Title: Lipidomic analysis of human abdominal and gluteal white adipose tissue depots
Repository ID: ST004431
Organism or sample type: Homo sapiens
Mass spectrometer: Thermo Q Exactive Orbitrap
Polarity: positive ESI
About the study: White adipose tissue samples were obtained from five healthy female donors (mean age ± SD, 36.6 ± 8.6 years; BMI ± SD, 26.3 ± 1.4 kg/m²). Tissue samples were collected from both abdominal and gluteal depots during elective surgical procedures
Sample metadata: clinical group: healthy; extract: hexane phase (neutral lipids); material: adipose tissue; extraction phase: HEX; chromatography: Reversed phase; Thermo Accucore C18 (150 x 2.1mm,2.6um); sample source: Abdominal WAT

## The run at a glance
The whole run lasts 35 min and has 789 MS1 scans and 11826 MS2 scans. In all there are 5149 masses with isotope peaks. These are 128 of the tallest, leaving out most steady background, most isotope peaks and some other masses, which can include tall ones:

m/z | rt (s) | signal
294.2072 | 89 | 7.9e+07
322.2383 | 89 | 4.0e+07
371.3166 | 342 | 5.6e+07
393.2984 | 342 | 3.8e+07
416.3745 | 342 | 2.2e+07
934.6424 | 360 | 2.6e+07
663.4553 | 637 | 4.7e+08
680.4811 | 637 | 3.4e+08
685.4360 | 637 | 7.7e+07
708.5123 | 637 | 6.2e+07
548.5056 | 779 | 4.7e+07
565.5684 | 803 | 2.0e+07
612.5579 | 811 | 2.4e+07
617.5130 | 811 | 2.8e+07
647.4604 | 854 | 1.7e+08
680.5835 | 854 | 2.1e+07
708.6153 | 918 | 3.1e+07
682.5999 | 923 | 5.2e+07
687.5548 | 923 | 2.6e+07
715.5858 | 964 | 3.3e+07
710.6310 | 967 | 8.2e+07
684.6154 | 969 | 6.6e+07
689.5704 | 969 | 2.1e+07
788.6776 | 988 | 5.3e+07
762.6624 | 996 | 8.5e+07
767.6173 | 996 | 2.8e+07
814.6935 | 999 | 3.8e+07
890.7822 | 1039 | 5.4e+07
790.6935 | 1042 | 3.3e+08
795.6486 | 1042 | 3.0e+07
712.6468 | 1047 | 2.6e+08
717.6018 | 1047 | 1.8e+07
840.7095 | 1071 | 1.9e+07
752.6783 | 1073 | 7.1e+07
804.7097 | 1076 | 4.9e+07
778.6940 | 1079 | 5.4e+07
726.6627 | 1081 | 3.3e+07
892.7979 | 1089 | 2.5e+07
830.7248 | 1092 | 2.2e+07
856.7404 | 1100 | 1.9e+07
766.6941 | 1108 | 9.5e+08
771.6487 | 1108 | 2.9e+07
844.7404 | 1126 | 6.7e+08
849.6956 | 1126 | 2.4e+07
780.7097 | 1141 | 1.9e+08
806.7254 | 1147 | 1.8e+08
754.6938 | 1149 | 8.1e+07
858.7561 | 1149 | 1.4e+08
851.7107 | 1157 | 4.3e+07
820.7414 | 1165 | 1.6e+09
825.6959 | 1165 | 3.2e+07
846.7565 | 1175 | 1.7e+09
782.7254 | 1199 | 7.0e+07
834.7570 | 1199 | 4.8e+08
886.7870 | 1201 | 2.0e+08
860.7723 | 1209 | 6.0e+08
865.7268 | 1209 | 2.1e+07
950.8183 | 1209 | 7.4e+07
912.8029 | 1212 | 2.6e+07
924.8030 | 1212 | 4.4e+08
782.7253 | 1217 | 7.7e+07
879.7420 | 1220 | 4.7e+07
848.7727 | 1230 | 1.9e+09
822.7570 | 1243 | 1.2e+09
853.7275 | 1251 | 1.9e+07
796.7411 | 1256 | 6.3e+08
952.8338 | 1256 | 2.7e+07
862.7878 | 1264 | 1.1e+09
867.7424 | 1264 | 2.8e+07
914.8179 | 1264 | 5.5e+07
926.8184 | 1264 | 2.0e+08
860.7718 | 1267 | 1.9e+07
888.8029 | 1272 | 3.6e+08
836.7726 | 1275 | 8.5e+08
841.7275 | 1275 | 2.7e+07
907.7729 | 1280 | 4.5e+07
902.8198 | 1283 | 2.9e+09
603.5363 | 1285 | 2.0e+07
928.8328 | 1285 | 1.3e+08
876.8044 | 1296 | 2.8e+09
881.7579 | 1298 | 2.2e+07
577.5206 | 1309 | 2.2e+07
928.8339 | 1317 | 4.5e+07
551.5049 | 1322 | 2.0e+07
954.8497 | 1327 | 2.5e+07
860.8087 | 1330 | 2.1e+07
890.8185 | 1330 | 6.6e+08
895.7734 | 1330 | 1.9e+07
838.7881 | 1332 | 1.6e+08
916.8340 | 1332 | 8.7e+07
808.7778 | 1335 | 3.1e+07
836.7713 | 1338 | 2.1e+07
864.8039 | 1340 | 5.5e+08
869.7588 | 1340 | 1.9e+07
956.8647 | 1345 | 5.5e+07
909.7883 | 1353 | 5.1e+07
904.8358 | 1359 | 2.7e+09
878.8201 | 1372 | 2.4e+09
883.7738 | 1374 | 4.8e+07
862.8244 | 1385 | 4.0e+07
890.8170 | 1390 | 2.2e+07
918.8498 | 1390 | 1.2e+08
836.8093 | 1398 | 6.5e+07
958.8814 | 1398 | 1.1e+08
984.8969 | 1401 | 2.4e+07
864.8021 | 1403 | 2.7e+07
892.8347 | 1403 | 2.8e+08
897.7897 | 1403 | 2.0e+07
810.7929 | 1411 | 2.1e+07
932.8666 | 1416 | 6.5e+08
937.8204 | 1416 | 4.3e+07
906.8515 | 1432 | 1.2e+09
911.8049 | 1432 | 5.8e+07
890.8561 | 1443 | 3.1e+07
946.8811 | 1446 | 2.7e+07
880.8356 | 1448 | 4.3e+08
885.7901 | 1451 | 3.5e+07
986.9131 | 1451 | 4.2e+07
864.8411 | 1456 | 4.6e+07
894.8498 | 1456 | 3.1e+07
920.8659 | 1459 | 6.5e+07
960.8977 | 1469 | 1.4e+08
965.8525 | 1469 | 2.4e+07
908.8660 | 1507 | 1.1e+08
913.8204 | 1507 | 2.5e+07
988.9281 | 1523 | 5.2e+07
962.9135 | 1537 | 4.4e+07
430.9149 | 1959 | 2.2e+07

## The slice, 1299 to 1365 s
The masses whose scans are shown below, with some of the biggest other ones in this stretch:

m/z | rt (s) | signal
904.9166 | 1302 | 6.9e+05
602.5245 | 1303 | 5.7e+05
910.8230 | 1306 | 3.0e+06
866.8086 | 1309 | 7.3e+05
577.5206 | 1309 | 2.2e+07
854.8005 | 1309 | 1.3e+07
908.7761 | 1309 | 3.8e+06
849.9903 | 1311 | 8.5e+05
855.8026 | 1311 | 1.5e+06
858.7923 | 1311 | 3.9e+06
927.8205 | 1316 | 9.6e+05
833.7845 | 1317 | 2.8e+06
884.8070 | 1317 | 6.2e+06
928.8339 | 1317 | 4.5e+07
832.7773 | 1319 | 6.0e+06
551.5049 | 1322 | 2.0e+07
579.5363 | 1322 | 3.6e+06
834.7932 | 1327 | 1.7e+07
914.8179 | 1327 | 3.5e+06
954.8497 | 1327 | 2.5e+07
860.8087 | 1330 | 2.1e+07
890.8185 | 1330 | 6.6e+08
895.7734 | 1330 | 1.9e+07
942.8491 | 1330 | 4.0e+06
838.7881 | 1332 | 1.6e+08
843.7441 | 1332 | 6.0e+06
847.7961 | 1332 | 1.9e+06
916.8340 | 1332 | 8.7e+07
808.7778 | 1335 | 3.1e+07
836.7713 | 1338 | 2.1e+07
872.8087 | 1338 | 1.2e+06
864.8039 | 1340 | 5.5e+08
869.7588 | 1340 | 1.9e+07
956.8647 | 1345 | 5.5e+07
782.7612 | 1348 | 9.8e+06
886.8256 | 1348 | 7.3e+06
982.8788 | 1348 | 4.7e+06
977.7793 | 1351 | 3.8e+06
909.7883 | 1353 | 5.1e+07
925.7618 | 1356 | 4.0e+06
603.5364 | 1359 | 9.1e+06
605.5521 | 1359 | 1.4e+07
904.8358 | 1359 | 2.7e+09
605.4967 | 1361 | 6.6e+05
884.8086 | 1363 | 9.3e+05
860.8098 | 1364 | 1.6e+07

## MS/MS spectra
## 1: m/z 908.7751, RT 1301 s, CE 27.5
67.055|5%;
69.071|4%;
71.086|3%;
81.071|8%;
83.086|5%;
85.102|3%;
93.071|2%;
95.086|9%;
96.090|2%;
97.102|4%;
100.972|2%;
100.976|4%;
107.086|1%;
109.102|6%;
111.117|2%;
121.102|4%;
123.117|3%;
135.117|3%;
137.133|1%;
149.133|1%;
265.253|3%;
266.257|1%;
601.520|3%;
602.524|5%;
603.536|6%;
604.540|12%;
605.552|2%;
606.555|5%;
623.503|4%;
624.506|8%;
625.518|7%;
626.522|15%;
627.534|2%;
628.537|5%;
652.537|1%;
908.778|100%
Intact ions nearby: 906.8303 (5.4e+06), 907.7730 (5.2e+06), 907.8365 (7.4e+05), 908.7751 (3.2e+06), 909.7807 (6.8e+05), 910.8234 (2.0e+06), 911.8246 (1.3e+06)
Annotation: Ion formula C57H104NaO6+; adduct and structure open. The selected precursor is its M+1 isotope peak.

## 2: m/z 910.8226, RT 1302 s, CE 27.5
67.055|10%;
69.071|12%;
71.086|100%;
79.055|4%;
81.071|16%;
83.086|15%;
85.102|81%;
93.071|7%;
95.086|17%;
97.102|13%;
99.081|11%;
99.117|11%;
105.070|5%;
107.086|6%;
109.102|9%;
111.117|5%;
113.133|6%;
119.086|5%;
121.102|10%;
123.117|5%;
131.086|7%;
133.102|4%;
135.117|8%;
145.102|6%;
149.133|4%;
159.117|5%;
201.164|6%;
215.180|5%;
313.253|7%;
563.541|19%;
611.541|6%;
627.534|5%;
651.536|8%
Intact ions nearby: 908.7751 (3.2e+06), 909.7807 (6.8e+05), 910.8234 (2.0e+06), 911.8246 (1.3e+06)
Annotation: Tentative composition C59H108NO5+.
Peak assignments: 563.541 C37H71O3+; 215.180 C16H23+; 201.164 C15H21+; 159.117 C12H15+; 145.102 C11H13+; 133.102 C10H13+; 131.086 C10H11+; 119.086 C9H11+; 113.133 C8H17+; 111.117 C8H15+; 109.102 C8H13+; 107.086 C8H11+; 105.070 C8H9+; 99.117 C7H15+; 99.081 C6H11O+; 97.102 C7H13+; 95.086 C7H11+; 93.071 C7H9+; 85.102 C6H13+; 83.086 C6H11+; 81.071 C6H9+; 79.055 C6H7+; 71.086 C5H11+; 69.071 C5H9+; 67.055 C5H7+

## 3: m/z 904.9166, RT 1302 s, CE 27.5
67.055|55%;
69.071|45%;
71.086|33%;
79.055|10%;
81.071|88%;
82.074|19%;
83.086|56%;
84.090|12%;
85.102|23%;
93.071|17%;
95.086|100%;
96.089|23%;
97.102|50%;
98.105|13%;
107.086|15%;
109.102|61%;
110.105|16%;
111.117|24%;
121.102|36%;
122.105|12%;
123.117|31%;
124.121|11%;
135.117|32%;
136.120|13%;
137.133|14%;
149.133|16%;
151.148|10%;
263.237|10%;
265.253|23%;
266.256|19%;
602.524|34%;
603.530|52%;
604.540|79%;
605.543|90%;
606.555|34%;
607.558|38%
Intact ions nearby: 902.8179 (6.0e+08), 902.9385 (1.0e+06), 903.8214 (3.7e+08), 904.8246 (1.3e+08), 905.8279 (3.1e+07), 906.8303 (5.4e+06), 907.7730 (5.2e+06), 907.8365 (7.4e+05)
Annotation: Fragments with one fitting formula: 111.117 C8H15+, 109.102 C8H13+, 107.086 C8H11+, 97.102 C7H13+, 95.086 C7H11+, 93.071 C7H9+, 85.102 C6H13+, 83.086 C6H11+, 81.071 C6H9+, 79.055 C6H7+, 71.086 C5H11+, 69.071 C5H9+, 67.055 C5H7+. The spectrum may be mixed.

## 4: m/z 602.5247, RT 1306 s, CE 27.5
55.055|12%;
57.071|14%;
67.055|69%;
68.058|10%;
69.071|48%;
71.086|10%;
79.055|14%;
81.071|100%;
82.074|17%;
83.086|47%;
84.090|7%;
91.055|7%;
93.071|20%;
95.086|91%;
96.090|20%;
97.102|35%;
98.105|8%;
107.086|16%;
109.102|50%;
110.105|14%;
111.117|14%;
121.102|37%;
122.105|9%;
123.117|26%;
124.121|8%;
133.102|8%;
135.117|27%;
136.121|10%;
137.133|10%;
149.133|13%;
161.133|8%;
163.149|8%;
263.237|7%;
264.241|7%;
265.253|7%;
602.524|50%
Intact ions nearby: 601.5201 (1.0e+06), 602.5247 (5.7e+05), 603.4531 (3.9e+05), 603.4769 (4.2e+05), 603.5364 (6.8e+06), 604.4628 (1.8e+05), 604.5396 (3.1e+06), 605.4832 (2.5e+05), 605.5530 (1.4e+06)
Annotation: Fragments with one fitting formula: 163.149 C12H19+, 133.102 C10H13+, 111.117 C8H15+, 109.102 C8H13+, 107.086 C8H11+, 97.102 C7H13+, 95.086 C7H11+, 93.071 C7H9+, 91.055 C7H7+, 83.086 C6H11+, 81.071 C6H9+, 79.055 C6H7+, 71.086 C5H11+, 69.071 C5H9+, 67.055 C5H7+.

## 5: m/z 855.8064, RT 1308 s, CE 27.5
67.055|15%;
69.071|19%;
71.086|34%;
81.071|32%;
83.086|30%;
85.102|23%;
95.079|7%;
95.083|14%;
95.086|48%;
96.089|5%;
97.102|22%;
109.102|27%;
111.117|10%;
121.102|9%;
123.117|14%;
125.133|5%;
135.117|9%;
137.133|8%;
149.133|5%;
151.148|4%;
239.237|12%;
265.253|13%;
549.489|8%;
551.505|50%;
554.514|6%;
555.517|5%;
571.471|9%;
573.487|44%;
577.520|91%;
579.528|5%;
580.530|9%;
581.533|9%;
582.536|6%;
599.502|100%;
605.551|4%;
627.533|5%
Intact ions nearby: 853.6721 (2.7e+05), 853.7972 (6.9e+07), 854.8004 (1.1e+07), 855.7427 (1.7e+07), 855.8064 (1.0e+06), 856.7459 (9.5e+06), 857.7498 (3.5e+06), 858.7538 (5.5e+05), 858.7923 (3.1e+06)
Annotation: Fragments with one fitting formula: 111.117 C8H15+, 109.102 C8H13+, 97.102 C7H13+, 95.086 C7H11+, 85.102 C6H13+, 83.086 C6H11+, 81.071 C6H9+, 71.086 C5H11+, 69.071 C5H9+, 67.055 C5H7+. The spectrum may be mixed.

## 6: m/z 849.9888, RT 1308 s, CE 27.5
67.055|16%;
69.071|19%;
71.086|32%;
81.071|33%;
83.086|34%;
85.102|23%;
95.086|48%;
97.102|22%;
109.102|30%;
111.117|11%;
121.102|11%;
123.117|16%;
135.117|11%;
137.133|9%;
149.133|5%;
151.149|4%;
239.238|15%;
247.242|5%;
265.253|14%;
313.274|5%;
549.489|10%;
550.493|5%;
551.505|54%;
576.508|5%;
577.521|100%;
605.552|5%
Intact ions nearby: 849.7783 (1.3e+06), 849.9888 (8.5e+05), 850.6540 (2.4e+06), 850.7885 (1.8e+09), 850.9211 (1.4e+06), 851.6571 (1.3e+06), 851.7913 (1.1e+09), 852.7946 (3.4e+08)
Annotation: Fragments with one fitting formula: 111.117 C8H15+, 109.102 C8H13+, 97.102 C7H13+, 95.086 C7H11+, 85.102 C6H13+, 83.086 C6H11+, 81.071 C6H9+, 71.086 C5H11+, 69.071 C5H9+, 67.055 C5H7+. The spectrum may be mixed.

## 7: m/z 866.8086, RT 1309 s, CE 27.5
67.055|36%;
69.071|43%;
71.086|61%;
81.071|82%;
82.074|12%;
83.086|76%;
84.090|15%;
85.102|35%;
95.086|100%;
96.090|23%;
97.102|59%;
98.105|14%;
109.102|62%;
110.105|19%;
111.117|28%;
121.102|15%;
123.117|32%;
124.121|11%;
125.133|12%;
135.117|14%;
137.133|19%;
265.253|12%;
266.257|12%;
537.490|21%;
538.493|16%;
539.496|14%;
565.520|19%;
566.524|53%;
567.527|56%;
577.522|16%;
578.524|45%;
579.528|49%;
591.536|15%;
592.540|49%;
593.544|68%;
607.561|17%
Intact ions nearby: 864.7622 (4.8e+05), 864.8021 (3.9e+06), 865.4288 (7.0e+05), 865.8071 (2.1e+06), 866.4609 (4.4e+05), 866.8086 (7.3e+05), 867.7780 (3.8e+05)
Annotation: Tentative composition C54H106NO6+.

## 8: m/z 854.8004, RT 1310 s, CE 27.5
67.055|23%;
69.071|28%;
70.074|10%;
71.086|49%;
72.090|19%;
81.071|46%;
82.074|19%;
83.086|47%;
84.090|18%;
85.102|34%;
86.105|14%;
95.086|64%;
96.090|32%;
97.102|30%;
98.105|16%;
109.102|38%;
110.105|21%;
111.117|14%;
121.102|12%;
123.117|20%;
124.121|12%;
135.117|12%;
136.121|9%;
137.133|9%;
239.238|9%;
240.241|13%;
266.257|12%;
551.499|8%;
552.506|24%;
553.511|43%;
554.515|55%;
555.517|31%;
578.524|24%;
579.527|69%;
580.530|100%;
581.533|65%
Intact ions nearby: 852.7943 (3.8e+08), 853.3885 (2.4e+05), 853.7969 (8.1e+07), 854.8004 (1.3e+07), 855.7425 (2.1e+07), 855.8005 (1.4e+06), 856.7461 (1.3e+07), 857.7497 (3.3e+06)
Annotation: Fragments with one fitting formula: 111.117 C8H15+, 109.102 C8H13+, 97.102 C7H13+, 95.086 C7H11+, 85.102 C6H13+, 83.086 C6H11+, 81.071 C6H9+, 71.086 C5H11+, 69.071 C5H9+, 67.055 C5H7+.

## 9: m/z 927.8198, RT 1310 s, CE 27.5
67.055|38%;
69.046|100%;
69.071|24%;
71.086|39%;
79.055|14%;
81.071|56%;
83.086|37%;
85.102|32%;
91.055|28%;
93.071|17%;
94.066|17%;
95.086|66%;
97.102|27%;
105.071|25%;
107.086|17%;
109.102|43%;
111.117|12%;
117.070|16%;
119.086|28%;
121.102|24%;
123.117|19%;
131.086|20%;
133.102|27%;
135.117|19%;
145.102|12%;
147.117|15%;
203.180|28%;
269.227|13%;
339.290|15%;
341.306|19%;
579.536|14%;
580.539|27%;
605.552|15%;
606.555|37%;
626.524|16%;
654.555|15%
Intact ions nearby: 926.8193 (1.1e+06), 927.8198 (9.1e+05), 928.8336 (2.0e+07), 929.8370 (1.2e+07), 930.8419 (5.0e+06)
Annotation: Ion formula C59H108NO6+; adduct and structure open. Likely class: Glycerolipids. The selected precursor is its M+1 isotope peak.

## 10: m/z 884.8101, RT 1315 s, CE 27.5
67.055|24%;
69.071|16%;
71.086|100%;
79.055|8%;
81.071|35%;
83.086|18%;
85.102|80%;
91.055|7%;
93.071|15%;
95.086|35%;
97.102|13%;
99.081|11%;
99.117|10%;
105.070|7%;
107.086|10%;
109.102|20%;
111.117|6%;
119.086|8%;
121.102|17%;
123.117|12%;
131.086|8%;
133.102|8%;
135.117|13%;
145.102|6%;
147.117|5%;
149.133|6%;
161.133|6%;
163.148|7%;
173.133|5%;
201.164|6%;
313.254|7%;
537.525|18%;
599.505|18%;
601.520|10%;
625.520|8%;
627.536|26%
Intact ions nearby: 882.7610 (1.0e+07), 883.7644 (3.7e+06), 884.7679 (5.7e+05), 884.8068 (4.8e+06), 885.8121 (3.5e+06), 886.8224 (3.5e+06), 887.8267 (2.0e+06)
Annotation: Tentative composition C57H106NO5+.
Peak assignments: 537.525 C35H69O3+; 313.254 C22H33O+; 201.164 C15H21+; 173.133 C13H17+; 163.148 C12H19+; 161.133 C12H17+; 147.117 C11H15+; 145.102 C11H13+; 133.102 C10H13+; 131.086 C10H11+; 119.086 C9H11+; 111.117 C8H15+; 109.102 C8H13+; 107.086 C8H11+; 105.070 C8H9+; 99.117 C7H15+; 99.081 C6H11O+; 97.102 C7H13+; 95.086 C7H11+; 93.071 C7H9+; 91.055 C7H7+; 85.102 C6H13+; 83.086 C6H11+; 81.071 C6H9+; 79.055 C6H7+; 71.086 C5H11+; 69.071 C5H9+; 67.055 C5H7+

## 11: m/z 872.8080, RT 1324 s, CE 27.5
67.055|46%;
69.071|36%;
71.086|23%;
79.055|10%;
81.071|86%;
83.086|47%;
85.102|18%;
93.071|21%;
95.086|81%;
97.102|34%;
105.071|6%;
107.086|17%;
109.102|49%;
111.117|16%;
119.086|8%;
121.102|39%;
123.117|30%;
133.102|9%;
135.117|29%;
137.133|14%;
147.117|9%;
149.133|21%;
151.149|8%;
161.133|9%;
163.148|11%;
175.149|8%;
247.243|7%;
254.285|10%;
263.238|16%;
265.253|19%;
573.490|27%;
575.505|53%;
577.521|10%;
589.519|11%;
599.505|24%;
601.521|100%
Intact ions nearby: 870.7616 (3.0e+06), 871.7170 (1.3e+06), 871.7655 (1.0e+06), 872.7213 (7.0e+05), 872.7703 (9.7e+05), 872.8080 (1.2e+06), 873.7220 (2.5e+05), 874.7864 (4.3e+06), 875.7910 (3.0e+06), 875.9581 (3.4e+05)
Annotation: Tentative composition C56H106NO5+. This ion alone may not settle the call. The spectrum may be mixed.
Peak assignments: 601.521 C39H69O4+; 577.521 C37H69O4+; 575.505 C37H67O4+; 573.490 C37H65O4+; 265.253 C18H33O+; 263.238 C18H31O+; 254.285 C17H36N+; 247.243 C18H31+; 175.149 C13H19+; 163.148 C12H19+; 161.133 C12H17+; 151.149 C11H19+; 147.117 C11H15+; 133.102 C10H13+; 119.086 C9H11+; 111.117 C8H15+; 109.102 C8H13+; 107.086 C8H11+; 105.071 C8H9+; 97.102 C7H13+; 95.086 C7H11+; 93.071 C7H9+; 85.102 C6H13+; 83.086 C6H11+; 81.071 C6H9+; 79.055 C6H7+; 71.086 C5H11+; 69.071 C5H9+; 67.055 C5H7+

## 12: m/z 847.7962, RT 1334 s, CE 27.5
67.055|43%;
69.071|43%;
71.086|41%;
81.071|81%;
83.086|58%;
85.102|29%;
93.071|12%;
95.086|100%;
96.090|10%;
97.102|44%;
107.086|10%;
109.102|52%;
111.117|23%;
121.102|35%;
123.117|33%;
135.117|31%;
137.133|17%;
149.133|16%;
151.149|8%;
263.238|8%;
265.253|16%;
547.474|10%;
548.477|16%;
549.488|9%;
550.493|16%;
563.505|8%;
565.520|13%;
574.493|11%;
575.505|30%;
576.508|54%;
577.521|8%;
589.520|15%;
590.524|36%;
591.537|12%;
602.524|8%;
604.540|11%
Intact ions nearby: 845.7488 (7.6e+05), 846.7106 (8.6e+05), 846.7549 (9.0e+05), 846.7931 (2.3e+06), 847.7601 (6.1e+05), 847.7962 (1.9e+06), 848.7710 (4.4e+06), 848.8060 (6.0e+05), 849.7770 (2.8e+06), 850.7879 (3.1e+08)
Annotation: Fragments with one fitting formula: 151.149 C11H19+, 111.117 C8H15+, 109.102 C8H13+, 107.086 C8H11+, 97.102 C7H13+, 95.086 C7H11+, 93.071 C7H9+, 85.102 C6H13+, 83.086 C6H11+, 81.071 C6H9+, 71.086 C5H11+, 69.071 C5H9+, 67.055 C5H7+.

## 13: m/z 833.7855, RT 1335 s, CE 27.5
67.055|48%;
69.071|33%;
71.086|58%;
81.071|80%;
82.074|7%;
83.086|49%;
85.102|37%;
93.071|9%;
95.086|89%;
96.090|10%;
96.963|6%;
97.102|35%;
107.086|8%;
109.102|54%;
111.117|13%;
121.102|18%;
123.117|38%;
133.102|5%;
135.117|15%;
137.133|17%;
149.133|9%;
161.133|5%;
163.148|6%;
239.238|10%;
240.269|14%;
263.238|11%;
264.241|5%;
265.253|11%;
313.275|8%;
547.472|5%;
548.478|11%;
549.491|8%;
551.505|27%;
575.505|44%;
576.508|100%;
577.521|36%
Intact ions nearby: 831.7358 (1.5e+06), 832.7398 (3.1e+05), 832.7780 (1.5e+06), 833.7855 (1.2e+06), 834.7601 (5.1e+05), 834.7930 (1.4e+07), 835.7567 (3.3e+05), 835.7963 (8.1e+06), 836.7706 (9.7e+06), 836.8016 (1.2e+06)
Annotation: Fragments with one fitting formula: 161.133 C12H17+, 133.102 C10H13+, 111.117 C8H15+, 109.102 C8H13+, 107.086 C8H11+, 97.102 C7H13+, 95.086 C7H11+, 93.071 C7H9+, 85.102 C6H13+, 83.086 C6H11+, 81.071 C6H9+, 71.086 C5H11+, 69.071 C5H9+, 67.055 C5H7+.

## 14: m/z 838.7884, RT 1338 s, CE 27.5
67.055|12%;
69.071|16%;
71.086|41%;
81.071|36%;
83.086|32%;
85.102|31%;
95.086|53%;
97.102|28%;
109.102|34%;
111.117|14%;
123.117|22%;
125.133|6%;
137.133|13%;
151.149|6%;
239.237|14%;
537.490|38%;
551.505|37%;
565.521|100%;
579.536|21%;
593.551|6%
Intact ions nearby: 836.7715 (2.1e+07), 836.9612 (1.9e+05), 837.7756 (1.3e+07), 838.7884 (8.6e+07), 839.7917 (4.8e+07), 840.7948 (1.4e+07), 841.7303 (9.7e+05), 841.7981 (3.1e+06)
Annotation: [M+NH4]+ of TG 49:0, C52H100O6 (rule-based lipid annotation). Sum composition; the individual chains are not resolved.
Peak assignments: 579.536 C37H71O4+; 565.521 C36H69O4+; 551.505 C35H67O4+; 537.490 C34H65O4+; 239.237 C16H31O+; 151.149 C11H19+; 125.133 C9H17+; 111.117 C8H15+; 109.102 C8H13+; 97.102 C7H13+; 95.086 C7H11+; 85.102 C6H13+; 83.086 C6H11+; 81.071 C6H9+; 71.086 C5H11+; 69.071 C5H9+; 67.055 C5H7+

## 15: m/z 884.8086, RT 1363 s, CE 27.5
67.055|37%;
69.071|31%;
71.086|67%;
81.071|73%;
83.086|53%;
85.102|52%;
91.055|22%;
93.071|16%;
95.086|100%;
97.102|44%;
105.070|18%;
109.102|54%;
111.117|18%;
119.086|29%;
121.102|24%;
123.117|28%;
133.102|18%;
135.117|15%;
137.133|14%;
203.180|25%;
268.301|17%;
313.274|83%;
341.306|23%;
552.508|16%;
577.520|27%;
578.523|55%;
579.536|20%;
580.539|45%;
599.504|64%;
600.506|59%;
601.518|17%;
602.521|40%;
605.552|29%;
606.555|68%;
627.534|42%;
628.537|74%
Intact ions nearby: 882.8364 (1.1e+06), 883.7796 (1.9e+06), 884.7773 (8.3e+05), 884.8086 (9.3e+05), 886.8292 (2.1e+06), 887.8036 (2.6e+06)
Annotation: Ion formula C57H106NO5+; adduct and structure open. This ion alone may not settle the call.
Peak assignments: 605.552 C39H73O4+; 579.536 C37H71O4+; 268.301 C18H38N+; 203.180 C15H23+; 133.102 C10H13+; 119.086 C9H11+; 111.117 C8H15+; 109.102 C8H13+; 105.070 C8H9+; 97.102 C7H13+; 95.086 C7H11+; 93.071 C7H9+; 91.055 C7H7+; 85.102 C6H13+; 83.086 C6H11+; 81.071 C6H9+; 71.086 C5H11+; 69.071 C5H9+; 67.055 C5H7+

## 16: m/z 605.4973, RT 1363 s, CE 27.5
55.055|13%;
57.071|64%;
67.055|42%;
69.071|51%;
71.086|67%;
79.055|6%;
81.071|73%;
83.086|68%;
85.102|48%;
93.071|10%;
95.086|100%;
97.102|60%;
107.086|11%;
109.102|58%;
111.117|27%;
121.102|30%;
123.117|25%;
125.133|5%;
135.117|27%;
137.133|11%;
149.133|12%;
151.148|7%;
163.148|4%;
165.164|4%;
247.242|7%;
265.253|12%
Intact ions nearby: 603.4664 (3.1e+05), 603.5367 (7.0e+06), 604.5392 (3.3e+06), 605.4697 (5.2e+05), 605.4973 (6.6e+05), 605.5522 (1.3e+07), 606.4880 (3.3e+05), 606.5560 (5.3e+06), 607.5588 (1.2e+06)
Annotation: Formula candidates: C38H69O3S+, score 0.74. The first would be C38H68O3S as [M+H]+. Under C38H69O3S+: peaks explained: 165.164 C12H21+, 163.148 C12H19+, 151.148 C11H19+, 125.133 C9H17+, 111.117 C8H15+, 109.102 C8H13+, 107.086 C8H11+, 97.102 C7H13+, 95.086 C7H11+, 93.071 C7H9+, 85.102 C6H13+, 83.086 C6H11+, 81.071 C6H9+, 79.055 C6H7+, 71.086 C5H11+, 69.071 C5H9+, 67.055 C5H7+, 57.071 C4H9+, 55.055 C4H7+. The spectrum may be mixed.

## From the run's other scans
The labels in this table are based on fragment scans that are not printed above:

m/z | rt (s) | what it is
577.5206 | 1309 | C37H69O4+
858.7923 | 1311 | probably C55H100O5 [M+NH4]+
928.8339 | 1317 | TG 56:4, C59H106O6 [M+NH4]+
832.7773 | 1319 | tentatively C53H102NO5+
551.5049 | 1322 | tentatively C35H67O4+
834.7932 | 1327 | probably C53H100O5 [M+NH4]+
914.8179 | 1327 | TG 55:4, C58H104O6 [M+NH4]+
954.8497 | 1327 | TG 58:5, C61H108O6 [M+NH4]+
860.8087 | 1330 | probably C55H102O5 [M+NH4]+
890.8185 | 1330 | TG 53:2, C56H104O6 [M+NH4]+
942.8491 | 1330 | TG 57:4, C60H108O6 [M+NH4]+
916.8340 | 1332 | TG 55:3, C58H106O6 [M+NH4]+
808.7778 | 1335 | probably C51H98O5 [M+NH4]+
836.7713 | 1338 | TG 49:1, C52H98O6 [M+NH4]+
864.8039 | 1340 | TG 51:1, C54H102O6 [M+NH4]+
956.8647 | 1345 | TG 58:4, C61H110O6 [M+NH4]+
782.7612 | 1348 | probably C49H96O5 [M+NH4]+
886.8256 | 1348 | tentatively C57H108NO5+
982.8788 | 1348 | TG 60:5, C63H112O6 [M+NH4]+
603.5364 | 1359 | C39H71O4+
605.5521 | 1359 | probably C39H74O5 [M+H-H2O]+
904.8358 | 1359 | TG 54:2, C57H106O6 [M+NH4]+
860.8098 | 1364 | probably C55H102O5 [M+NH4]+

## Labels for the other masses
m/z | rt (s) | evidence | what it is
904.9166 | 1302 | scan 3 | unknown
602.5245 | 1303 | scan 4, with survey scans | probably an isotope peak of 601.5206
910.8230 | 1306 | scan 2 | tentatively C59H108NO5+
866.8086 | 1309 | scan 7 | perhaps an isotope peak of C54H106NO6+
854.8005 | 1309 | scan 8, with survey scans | probably an isotope peak of 850.7886
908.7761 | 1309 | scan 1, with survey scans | probably an isotope peak of 907.7734
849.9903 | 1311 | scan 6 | unknown
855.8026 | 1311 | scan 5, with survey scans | probably an isotope peak of 850.7886
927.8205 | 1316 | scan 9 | perhaps an isotope peak of C59H108NO6+
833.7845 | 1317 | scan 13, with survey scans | probably an isotope peak of 832.7773
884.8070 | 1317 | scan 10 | tentatively C57H106NO5+
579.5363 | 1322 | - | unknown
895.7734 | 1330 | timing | probably [M+Na]+ of the molecule that gives 890.8185 (TG 53:2)
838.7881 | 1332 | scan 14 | TG 49:0, C52H100O6 [M+NH4]+
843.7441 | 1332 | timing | probably [M+Na]+ of the molecule that gives 838.7881 (TG 49:0)
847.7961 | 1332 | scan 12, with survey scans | probably an isotope peak of 846.7930
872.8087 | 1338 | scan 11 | tentatively C56H106NO5+ (the spectrum may be mixed)
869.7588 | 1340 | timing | probably [M+Na]+ of the molecule that gives 864.8039 (TG 51:1)
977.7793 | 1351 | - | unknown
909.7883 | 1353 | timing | probably [M+Na]+ of the molecule that gives 904.8358 (TG 54:2)
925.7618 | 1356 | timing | probably [M+K]+ of the molecule that gives 904.8358 (TG 54:2)
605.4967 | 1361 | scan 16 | unknown
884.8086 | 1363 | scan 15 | probably C57H106NO5+

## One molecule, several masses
- At 1330 s, 2 masses probably come from one molecule, TG 53:2 (C56H104O6): 890.8185 [M+NH4]+ and 895.7734 [M+Na]+.
- At 1332 s, 2 masses probably come from one molecule, TG 49:0 (C52H100O6): 838.7881 [M+NH4]+ and 843.7441 [M+Na]+.
- At 1340 s, 2 masses probably come from one molecule, TG 51:1 (C54H102O6): 864.8039 [M+NH4]+ and 869.7588 [M+Na]+.
- At 1359 s, 3 masses probably come from one molecule, TG 54:2 (C57H106O6): 904.8358 [M+NH4]+, 909.7883 [M+Na]+ and 925.7618 [M+K]+.